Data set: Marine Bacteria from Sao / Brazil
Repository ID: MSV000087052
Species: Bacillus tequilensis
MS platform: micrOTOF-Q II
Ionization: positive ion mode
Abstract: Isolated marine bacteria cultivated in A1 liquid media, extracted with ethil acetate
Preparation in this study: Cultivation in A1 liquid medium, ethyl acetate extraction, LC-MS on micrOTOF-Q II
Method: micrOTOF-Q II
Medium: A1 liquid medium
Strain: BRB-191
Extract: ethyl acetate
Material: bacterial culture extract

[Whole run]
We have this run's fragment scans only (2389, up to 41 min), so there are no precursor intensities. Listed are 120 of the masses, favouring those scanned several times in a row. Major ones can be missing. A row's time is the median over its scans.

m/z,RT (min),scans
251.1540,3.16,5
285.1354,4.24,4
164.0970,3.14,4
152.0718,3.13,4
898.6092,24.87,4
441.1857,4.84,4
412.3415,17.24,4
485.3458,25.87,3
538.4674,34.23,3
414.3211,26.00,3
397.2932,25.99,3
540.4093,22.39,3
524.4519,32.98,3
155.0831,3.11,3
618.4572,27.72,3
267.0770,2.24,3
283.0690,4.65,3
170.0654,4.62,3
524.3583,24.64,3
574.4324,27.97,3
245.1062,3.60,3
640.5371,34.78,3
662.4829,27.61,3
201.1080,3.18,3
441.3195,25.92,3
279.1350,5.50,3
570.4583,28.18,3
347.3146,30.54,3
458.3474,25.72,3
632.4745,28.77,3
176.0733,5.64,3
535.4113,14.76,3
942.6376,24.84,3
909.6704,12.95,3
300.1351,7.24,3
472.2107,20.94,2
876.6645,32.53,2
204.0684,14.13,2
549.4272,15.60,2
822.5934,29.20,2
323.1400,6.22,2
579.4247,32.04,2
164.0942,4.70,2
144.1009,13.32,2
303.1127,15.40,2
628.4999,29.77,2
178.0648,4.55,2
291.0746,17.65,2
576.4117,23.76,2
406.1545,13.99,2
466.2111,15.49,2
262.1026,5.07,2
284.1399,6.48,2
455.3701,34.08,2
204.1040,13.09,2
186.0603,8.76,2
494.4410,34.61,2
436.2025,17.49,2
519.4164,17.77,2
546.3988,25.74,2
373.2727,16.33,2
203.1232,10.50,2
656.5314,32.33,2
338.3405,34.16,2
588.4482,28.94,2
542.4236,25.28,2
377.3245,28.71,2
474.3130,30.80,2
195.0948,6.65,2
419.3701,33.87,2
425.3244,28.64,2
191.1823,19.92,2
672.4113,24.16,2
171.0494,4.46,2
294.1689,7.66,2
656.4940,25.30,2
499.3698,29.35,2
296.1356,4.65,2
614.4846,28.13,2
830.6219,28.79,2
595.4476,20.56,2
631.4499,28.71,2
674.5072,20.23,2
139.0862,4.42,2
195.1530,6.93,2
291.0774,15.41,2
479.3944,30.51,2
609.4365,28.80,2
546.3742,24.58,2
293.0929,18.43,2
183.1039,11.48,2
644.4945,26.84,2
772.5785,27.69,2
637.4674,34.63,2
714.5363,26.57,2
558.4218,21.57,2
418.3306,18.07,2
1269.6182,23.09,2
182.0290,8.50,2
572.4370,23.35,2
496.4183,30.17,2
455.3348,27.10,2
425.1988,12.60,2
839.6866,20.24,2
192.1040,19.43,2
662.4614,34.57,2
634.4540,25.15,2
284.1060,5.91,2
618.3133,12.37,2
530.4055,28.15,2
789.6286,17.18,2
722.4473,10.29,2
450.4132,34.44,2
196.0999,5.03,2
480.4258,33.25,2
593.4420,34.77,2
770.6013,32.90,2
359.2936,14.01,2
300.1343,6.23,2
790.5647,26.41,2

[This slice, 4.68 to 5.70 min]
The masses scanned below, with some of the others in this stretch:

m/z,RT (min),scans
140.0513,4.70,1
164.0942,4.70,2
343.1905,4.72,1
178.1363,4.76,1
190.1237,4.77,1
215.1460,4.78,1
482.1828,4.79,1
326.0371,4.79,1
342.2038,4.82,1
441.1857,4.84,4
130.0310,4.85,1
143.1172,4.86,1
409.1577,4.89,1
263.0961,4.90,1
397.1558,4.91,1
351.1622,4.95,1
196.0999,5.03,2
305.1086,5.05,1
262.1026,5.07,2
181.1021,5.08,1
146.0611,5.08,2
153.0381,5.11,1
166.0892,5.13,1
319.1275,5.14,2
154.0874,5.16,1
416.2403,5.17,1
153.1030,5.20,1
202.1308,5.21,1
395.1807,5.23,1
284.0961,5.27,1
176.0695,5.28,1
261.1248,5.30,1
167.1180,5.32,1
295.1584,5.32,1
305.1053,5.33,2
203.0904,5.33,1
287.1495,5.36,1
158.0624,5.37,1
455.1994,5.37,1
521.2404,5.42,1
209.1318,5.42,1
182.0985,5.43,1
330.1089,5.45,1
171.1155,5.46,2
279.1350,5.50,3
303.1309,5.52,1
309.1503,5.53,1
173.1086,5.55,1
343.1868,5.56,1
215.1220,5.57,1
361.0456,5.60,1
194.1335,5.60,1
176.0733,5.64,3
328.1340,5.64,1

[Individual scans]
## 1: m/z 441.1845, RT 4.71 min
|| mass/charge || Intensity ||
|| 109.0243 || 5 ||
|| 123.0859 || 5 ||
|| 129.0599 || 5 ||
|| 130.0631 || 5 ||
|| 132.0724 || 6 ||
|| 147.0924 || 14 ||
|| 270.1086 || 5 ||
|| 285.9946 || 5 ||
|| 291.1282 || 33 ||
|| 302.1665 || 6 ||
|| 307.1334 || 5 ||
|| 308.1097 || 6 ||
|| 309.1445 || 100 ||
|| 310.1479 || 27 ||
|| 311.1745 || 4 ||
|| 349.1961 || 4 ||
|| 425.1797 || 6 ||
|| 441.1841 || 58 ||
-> No annotation.

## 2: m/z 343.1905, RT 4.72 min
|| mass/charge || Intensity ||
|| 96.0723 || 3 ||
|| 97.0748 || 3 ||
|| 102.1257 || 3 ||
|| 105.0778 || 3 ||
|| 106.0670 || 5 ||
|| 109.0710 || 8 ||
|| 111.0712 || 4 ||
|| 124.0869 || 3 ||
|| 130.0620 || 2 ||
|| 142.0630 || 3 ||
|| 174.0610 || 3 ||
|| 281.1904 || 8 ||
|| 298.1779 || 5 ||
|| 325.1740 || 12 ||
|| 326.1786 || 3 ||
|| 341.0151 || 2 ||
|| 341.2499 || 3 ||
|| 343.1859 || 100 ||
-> By mass alone: 102.1257 C6H16N+.

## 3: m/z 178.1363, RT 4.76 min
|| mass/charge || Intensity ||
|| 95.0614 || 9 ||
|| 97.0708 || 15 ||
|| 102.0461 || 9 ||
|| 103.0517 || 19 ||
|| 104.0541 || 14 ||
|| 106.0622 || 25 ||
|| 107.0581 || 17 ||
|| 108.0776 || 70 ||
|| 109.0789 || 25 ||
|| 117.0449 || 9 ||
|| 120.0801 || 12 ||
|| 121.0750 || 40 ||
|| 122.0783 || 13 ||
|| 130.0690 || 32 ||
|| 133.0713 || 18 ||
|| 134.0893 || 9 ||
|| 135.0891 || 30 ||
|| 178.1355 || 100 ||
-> By mass alone: 95.0614 C5H7N2+.

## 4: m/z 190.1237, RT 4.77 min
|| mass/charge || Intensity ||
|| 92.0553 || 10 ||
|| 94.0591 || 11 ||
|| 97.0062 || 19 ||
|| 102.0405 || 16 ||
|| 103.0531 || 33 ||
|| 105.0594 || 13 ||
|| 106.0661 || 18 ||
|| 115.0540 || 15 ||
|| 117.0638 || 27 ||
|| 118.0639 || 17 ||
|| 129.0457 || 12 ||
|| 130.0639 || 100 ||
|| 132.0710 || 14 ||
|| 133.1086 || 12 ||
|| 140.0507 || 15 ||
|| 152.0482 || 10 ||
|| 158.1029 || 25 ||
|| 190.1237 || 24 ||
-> Best ion formula, uncertain: C12H16NO+.
Peaks:
103.0531 C8H7+ (loss of C4H9NO)
106.0661 C7H8N+ (loss of C5H8O)
115.0540 C9H7+ (loss of C3H9NO)
118.0639 C8H8N+ (loss of C4H8O)
130.0639 C9H8N+ (loss of C3H8O)
190.1237 precursor

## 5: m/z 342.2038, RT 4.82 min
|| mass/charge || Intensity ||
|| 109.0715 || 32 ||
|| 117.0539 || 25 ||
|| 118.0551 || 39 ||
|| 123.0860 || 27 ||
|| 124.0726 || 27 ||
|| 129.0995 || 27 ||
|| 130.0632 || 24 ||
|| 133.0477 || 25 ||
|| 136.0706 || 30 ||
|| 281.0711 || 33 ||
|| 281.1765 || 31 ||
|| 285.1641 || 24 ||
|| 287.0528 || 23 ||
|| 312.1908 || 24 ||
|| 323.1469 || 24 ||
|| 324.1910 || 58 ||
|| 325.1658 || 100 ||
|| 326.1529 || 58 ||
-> Neutral losses: H2O to 324.1910, CH2O to 312.1908. By mass alone: 117.0539 C5H9O3+.

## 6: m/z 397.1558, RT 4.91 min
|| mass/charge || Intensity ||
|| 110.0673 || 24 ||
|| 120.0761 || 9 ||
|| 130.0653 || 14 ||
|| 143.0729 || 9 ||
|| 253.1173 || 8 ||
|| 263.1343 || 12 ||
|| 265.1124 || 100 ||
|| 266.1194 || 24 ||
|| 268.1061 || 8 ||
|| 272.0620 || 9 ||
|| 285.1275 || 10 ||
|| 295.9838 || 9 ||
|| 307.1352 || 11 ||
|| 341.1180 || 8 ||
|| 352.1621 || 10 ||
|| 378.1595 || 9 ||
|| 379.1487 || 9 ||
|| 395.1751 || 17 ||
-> Neutral losses: C5H8O4 to 265.1124.

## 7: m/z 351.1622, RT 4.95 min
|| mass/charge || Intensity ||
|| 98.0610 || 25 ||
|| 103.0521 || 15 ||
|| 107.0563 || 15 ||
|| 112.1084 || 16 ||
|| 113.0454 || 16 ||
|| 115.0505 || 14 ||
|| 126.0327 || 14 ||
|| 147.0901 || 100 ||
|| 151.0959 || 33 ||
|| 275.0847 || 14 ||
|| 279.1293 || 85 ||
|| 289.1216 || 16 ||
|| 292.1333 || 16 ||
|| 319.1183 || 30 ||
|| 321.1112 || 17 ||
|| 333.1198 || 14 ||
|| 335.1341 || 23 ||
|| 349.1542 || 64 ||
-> By mass alone: 98.0610 C5H8NO+.

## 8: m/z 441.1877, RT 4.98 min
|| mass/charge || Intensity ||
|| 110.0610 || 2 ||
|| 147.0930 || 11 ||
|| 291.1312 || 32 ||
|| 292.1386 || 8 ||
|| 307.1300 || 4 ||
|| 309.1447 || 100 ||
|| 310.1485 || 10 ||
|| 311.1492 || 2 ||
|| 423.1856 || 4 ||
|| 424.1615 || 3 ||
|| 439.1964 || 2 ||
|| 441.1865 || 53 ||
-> Neutral losses: C5H8O4 to 309.1447. Ranked ion formulas (unconfirmed): C21H33N2O4S2+ 0.15.

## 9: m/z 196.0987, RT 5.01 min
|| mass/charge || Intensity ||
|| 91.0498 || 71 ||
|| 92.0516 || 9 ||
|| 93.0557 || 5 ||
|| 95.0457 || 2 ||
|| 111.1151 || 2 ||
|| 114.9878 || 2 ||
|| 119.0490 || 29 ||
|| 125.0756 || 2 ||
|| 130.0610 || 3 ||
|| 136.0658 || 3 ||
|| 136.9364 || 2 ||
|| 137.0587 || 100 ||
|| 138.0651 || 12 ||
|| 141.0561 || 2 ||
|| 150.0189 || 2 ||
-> Composition C10H14NO3+; not identified further. Class: Phenols.
Peaks:
119.0490 C8H7O+ (loss of C2H7NO2)
137.0587 C8H9O2+ (loss of C2H5NO)

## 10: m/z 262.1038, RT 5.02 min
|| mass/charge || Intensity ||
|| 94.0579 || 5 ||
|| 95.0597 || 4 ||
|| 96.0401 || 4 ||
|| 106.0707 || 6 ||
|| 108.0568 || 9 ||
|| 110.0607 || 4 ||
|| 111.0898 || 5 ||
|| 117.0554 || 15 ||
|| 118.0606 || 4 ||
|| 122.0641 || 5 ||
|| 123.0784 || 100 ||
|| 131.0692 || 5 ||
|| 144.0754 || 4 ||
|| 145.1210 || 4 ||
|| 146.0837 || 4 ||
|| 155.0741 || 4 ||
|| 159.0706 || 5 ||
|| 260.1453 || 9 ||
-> Ranked ion formulas (unconfirmed): C9H16N3O6+ 0.20.

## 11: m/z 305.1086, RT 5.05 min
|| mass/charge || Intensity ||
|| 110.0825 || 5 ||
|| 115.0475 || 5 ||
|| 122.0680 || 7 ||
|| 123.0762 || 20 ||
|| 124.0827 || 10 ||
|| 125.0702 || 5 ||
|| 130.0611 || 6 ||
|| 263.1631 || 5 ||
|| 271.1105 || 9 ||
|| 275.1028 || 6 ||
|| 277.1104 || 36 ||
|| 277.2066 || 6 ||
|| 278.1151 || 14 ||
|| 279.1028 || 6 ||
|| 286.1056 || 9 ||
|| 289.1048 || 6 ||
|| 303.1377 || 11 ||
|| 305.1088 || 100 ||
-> Neutral losses: CO to 277.1104.

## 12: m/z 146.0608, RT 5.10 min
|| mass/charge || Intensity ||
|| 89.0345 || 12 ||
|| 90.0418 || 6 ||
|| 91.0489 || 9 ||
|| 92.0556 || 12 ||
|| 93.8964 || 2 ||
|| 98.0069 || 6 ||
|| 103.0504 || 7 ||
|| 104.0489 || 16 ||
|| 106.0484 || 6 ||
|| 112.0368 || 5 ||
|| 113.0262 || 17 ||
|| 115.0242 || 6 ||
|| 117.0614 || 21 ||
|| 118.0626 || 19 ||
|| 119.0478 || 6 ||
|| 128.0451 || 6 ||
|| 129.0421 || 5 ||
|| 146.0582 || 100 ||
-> Composition C9H8NO+; not identified further.

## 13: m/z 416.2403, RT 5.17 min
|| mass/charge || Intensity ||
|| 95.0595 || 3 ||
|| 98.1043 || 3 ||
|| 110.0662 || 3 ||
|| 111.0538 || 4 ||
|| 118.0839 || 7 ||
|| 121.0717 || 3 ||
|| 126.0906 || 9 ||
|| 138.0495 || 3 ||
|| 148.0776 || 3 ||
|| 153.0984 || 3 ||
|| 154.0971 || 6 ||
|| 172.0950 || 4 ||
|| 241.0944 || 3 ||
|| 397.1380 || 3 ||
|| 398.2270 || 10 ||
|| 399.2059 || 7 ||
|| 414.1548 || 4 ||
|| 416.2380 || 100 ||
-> Neutral losses: H2O to 398.2270.

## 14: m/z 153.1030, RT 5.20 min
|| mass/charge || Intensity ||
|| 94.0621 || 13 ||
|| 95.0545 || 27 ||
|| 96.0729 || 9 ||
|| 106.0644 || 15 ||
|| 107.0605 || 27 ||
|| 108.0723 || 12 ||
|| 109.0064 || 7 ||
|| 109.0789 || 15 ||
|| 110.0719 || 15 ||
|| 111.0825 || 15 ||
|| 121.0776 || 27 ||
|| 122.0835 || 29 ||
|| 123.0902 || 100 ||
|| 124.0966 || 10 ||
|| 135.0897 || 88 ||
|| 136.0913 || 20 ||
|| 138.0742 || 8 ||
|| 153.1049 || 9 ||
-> Neutral losses: C2H6O to 107.0605. Ranked ion formulas (unconfirmed): C8H13N2O+ 0.85. If right, neutral C8H12N2O, [M+H]+. Assuming C8H13N2O+: fragment formulas: 135.0897 C8H11N2+, 123.0902 C7H11N2+, 107.0605 C6H7N2+, 106.0644 C7H8N+.

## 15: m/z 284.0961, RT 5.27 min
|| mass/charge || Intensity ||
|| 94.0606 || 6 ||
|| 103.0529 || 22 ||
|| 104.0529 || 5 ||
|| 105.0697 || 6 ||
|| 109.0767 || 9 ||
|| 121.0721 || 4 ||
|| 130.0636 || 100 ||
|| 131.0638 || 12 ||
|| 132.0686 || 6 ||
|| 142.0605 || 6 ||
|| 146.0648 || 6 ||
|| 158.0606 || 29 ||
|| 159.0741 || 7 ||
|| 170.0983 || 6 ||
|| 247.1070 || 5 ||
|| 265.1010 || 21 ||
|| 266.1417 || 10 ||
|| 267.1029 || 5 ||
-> Best ion formula, uncertain: C16H15ClN3+.
Peaks:
103.0529 C8H7+
105.0697 C8H9+
109.0767 C6H9N2+
130.0636 C9H8N+

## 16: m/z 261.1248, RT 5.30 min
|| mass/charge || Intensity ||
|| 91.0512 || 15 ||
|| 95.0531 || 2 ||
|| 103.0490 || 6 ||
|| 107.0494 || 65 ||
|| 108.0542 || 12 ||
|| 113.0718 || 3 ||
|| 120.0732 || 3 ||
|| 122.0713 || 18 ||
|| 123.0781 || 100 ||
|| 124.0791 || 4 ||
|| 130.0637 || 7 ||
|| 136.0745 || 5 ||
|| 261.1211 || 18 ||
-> [M+H]+ of C14H16N2O3; probably cyclo(tyrosyl-prolyl), O=C1NC(Cc2ccc(O)cc2)C(=O)N2CCCC12 or a near isomer.
Peaks:
91.0512 C2H7N2O2+
103.0490 C3H7N2O2+
107.0494 C7H7O+
123.0781 C8H11O+
130.0637 C9H8N+
136.0745 C8H10NO+
261.1211 precursor

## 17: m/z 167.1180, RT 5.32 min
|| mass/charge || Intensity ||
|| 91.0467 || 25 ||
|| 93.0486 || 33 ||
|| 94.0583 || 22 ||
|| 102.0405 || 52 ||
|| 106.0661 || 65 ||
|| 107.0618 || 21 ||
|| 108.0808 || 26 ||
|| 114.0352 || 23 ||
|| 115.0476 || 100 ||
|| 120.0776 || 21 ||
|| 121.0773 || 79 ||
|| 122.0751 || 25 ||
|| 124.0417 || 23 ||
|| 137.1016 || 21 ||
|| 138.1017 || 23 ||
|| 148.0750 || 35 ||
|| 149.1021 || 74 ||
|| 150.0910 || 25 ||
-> Likely formula C9H14N2O ([M+H]+, ion C9H15N2O+). Some main peaks are unassigned, so the spectrum may be mixed.

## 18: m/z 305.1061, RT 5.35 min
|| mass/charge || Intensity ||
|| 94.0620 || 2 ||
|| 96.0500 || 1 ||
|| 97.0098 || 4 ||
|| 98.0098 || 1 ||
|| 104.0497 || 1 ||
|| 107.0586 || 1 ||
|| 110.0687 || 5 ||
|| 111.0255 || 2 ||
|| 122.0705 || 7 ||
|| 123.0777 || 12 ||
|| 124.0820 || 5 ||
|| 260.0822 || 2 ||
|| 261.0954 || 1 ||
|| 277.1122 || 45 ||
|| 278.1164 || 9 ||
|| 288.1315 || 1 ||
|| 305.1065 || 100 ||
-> Ranked ion formulas (unconfirmed): C14H17N4O2S+ 0.16.

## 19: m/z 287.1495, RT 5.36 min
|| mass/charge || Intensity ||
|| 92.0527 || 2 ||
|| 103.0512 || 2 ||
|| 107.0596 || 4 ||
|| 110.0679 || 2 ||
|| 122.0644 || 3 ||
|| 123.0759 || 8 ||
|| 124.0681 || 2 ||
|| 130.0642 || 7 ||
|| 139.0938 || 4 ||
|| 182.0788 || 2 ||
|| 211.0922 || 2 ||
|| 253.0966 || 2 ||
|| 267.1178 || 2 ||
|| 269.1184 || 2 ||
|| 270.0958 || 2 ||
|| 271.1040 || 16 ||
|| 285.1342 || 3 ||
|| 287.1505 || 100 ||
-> Not annotated.

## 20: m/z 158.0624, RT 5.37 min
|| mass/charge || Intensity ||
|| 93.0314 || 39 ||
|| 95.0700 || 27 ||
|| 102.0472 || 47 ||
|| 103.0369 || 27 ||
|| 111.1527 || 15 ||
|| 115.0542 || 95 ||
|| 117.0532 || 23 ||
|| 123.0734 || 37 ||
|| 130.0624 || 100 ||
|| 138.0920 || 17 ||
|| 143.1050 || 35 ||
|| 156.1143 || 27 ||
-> No confident match or formula.

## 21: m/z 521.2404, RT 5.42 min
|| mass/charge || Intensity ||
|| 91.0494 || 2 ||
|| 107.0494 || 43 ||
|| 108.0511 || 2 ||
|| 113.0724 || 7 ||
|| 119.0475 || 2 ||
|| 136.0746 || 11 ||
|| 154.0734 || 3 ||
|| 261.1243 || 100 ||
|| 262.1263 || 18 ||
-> Composition C28H33N4O6+; not identified further. Class: Carboxylic acids and derivatives.
Peaks:
107.0494 C7H7O+
136.0746 C8H10NO+

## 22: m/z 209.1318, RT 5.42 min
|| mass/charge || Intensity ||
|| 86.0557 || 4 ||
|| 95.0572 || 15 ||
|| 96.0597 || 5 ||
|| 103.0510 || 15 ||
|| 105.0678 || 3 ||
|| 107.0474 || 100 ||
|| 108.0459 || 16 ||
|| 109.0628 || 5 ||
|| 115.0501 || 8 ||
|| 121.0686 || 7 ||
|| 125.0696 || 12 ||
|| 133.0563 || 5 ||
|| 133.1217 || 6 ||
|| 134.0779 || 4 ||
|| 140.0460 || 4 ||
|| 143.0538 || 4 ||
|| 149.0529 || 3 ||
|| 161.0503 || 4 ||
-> Ranked ion formulas (unconfirmed): C8H21N2O2S+ 0.68; C9H22O3P+ 0.09. If right, neutral C8H20N2O2S, [M+H]+. Assuming C8H21N2O2S+: assigned product ions: 133.1217 C7H17O2+, 121.0686 C5H13OS+, 109.0628 C7H9O+, 108.0459 C3H10NOS+, 107.0474 C7H7O+, 103.0510 C3H7N2O2+.

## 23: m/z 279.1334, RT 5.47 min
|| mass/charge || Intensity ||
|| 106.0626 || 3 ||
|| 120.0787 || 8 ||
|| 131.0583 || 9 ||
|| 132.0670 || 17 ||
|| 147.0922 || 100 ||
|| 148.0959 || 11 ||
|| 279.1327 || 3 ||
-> [M+H]+ of C14H18N2O4, probably alpha-ribazole, Cc1cc2ncn(C3OC(CO)C(O)C3O)c2cc1C. Class: Nucleoside and nucleotide analogues.
Peaks:
120.0787 C8H10N+
131.0583 C8H7N2+
147.0922 C9H11N2+
279.1327 precursor
Structure candidates for C14H18N2O4 [M+H]+, most likely first:
alpha-ribazole, Cc1cc2ncn(C3OC(CO)C(O)C3O)c2cc1C 0.81
not listed 0.19

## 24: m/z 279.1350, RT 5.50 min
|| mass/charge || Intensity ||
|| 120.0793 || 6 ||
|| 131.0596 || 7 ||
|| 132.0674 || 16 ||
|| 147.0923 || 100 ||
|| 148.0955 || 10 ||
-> [M+H]+ of C14H18N2O4, probably alpha-ribazole, Cc1cc2ncn(C3OC(CO)C(O)C3O)c2cc1C. Class: Nucleoside and nucleotide analogues.
Peaks:
120.0793 C8H10N+
131.0596 C8H7N2+
147.0923 C9H11N2+
Structure candidates for C14H18N2O4 [M+H]+, most likely first:
alpha-ribazole, Cc1cc2ncn(C3OC(CO)C(O)C3O)c2cc1C 0.81
not listed 0.19

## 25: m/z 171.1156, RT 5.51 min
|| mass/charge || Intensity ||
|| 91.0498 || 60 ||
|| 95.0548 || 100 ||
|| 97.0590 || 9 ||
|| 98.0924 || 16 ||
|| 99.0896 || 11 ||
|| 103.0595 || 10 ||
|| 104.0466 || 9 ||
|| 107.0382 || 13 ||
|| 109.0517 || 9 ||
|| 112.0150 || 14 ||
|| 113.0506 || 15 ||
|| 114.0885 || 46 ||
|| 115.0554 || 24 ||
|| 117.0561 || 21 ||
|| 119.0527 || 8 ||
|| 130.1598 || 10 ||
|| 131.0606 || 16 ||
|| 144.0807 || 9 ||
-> Unknown.

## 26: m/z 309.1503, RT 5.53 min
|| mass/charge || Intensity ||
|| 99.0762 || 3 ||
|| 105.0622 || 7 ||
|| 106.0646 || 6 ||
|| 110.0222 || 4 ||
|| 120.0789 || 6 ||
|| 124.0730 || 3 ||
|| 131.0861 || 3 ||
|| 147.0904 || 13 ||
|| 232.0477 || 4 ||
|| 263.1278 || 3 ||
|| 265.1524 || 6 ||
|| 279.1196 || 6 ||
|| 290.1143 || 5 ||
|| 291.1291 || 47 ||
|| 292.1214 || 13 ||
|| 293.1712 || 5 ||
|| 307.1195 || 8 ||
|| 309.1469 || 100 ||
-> Neutral losses: NH3 to 292.1214.

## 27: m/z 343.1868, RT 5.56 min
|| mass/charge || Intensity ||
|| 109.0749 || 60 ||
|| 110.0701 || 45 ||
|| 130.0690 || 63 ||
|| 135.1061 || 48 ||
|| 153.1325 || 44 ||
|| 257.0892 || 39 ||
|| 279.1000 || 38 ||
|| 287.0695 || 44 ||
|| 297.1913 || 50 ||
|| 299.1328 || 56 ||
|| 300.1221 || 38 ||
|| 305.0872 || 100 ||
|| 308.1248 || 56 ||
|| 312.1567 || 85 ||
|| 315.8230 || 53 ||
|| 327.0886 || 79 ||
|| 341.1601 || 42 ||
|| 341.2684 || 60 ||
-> Unassigned.

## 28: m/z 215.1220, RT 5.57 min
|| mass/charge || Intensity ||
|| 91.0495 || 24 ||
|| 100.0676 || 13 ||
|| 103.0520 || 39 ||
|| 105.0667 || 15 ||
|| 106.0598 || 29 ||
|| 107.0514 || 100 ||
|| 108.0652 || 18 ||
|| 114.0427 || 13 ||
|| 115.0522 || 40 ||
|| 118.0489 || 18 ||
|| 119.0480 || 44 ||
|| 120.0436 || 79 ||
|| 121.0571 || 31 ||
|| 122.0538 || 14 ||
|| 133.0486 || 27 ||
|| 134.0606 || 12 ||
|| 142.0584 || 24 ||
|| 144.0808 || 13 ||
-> Unassigned.

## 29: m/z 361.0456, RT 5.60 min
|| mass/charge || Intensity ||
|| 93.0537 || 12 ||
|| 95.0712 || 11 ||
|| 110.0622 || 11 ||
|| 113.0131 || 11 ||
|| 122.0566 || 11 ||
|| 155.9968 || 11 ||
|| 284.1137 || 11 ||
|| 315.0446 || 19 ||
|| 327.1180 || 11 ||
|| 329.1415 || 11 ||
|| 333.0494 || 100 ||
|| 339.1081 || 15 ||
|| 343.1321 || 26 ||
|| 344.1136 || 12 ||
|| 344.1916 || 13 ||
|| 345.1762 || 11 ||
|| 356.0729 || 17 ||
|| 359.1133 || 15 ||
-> Neutral losses: CO to 333.0494. By mass alone: 93.0537 C3H9O3+.

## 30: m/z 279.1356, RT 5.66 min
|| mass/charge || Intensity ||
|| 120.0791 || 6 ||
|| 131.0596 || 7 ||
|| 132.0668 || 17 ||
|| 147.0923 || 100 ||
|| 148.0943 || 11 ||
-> [M+H]+ of C14H18N2O4, probably alpha-ribazole, Cc1cc2ncn(C3OC(CO)C(O)C3O)c2cc1C. Class: Nucleoside and nucleotide analogues.
Peaks:
120.0791 C8H10N+
131.0596 C8H7N2+
147.0923 C9H11N2+
Structure candidates for C14H18N2O4 [M+H]+, most likely first:
alpha-ribazole, Cc1cc2ncn(C3OC(CO)C(O)C3O)c2cc1C 0.81
not listed 0.19

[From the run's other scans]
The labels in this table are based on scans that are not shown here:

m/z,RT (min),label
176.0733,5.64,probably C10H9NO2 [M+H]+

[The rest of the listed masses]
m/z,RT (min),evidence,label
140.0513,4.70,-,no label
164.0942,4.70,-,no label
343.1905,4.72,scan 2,no label
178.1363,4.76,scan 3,no label
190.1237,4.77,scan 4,tentatively C12H16NO+
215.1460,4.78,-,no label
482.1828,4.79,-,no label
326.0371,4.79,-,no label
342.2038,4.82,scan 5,no label
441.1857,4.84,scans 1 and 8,no label
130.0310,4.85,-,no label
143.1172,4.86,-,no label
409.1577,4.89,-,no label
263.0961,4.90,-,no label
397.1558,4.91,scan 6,no label
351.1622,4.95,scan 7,no label
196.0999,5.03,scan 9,C10H14NO3+
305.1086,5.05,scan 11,no label
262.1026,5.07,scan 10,no label
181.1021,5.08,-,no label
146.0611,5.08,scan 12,probably C9H8NO+
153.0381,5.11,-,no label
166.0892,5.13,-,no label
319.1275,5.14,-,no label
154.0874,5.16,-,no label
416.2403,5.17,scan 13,no label
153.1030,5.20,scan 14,no label
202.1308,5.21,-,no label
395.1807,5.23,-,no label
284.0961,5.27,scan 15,tentatively C16H15ClN3+
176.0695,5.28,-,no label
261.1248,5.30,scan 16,"likely cyclo(tyrosyl-prolyl) or an isomer, C14H16N2O3 [M+H]+"
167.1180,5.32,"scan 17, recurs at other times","probably C9H14N2O [M+H]+ (the spectrum may be mixed) (perhaps background, or a peak's tail)"
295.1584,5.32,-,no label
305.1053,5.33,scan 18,no label
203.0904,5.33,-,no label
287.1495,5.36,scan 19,no label
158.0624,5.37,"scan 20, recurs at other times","no label (perhaps background, or a peak's tail)"
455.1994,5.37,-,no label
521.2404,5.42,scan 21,C28H33N4O6+
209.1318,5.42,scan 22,no label
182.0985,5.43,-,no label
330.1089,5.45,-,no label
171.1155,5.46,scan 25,no label
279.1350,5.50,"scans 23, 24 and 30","likely alpha-ribazole, C14H18N2O4 [M+H]+"
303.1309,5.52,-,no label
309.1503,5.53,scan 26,no label
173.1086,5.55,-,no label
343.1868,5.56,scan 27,no label
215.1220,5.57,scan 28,no label
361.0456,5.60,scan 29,no label
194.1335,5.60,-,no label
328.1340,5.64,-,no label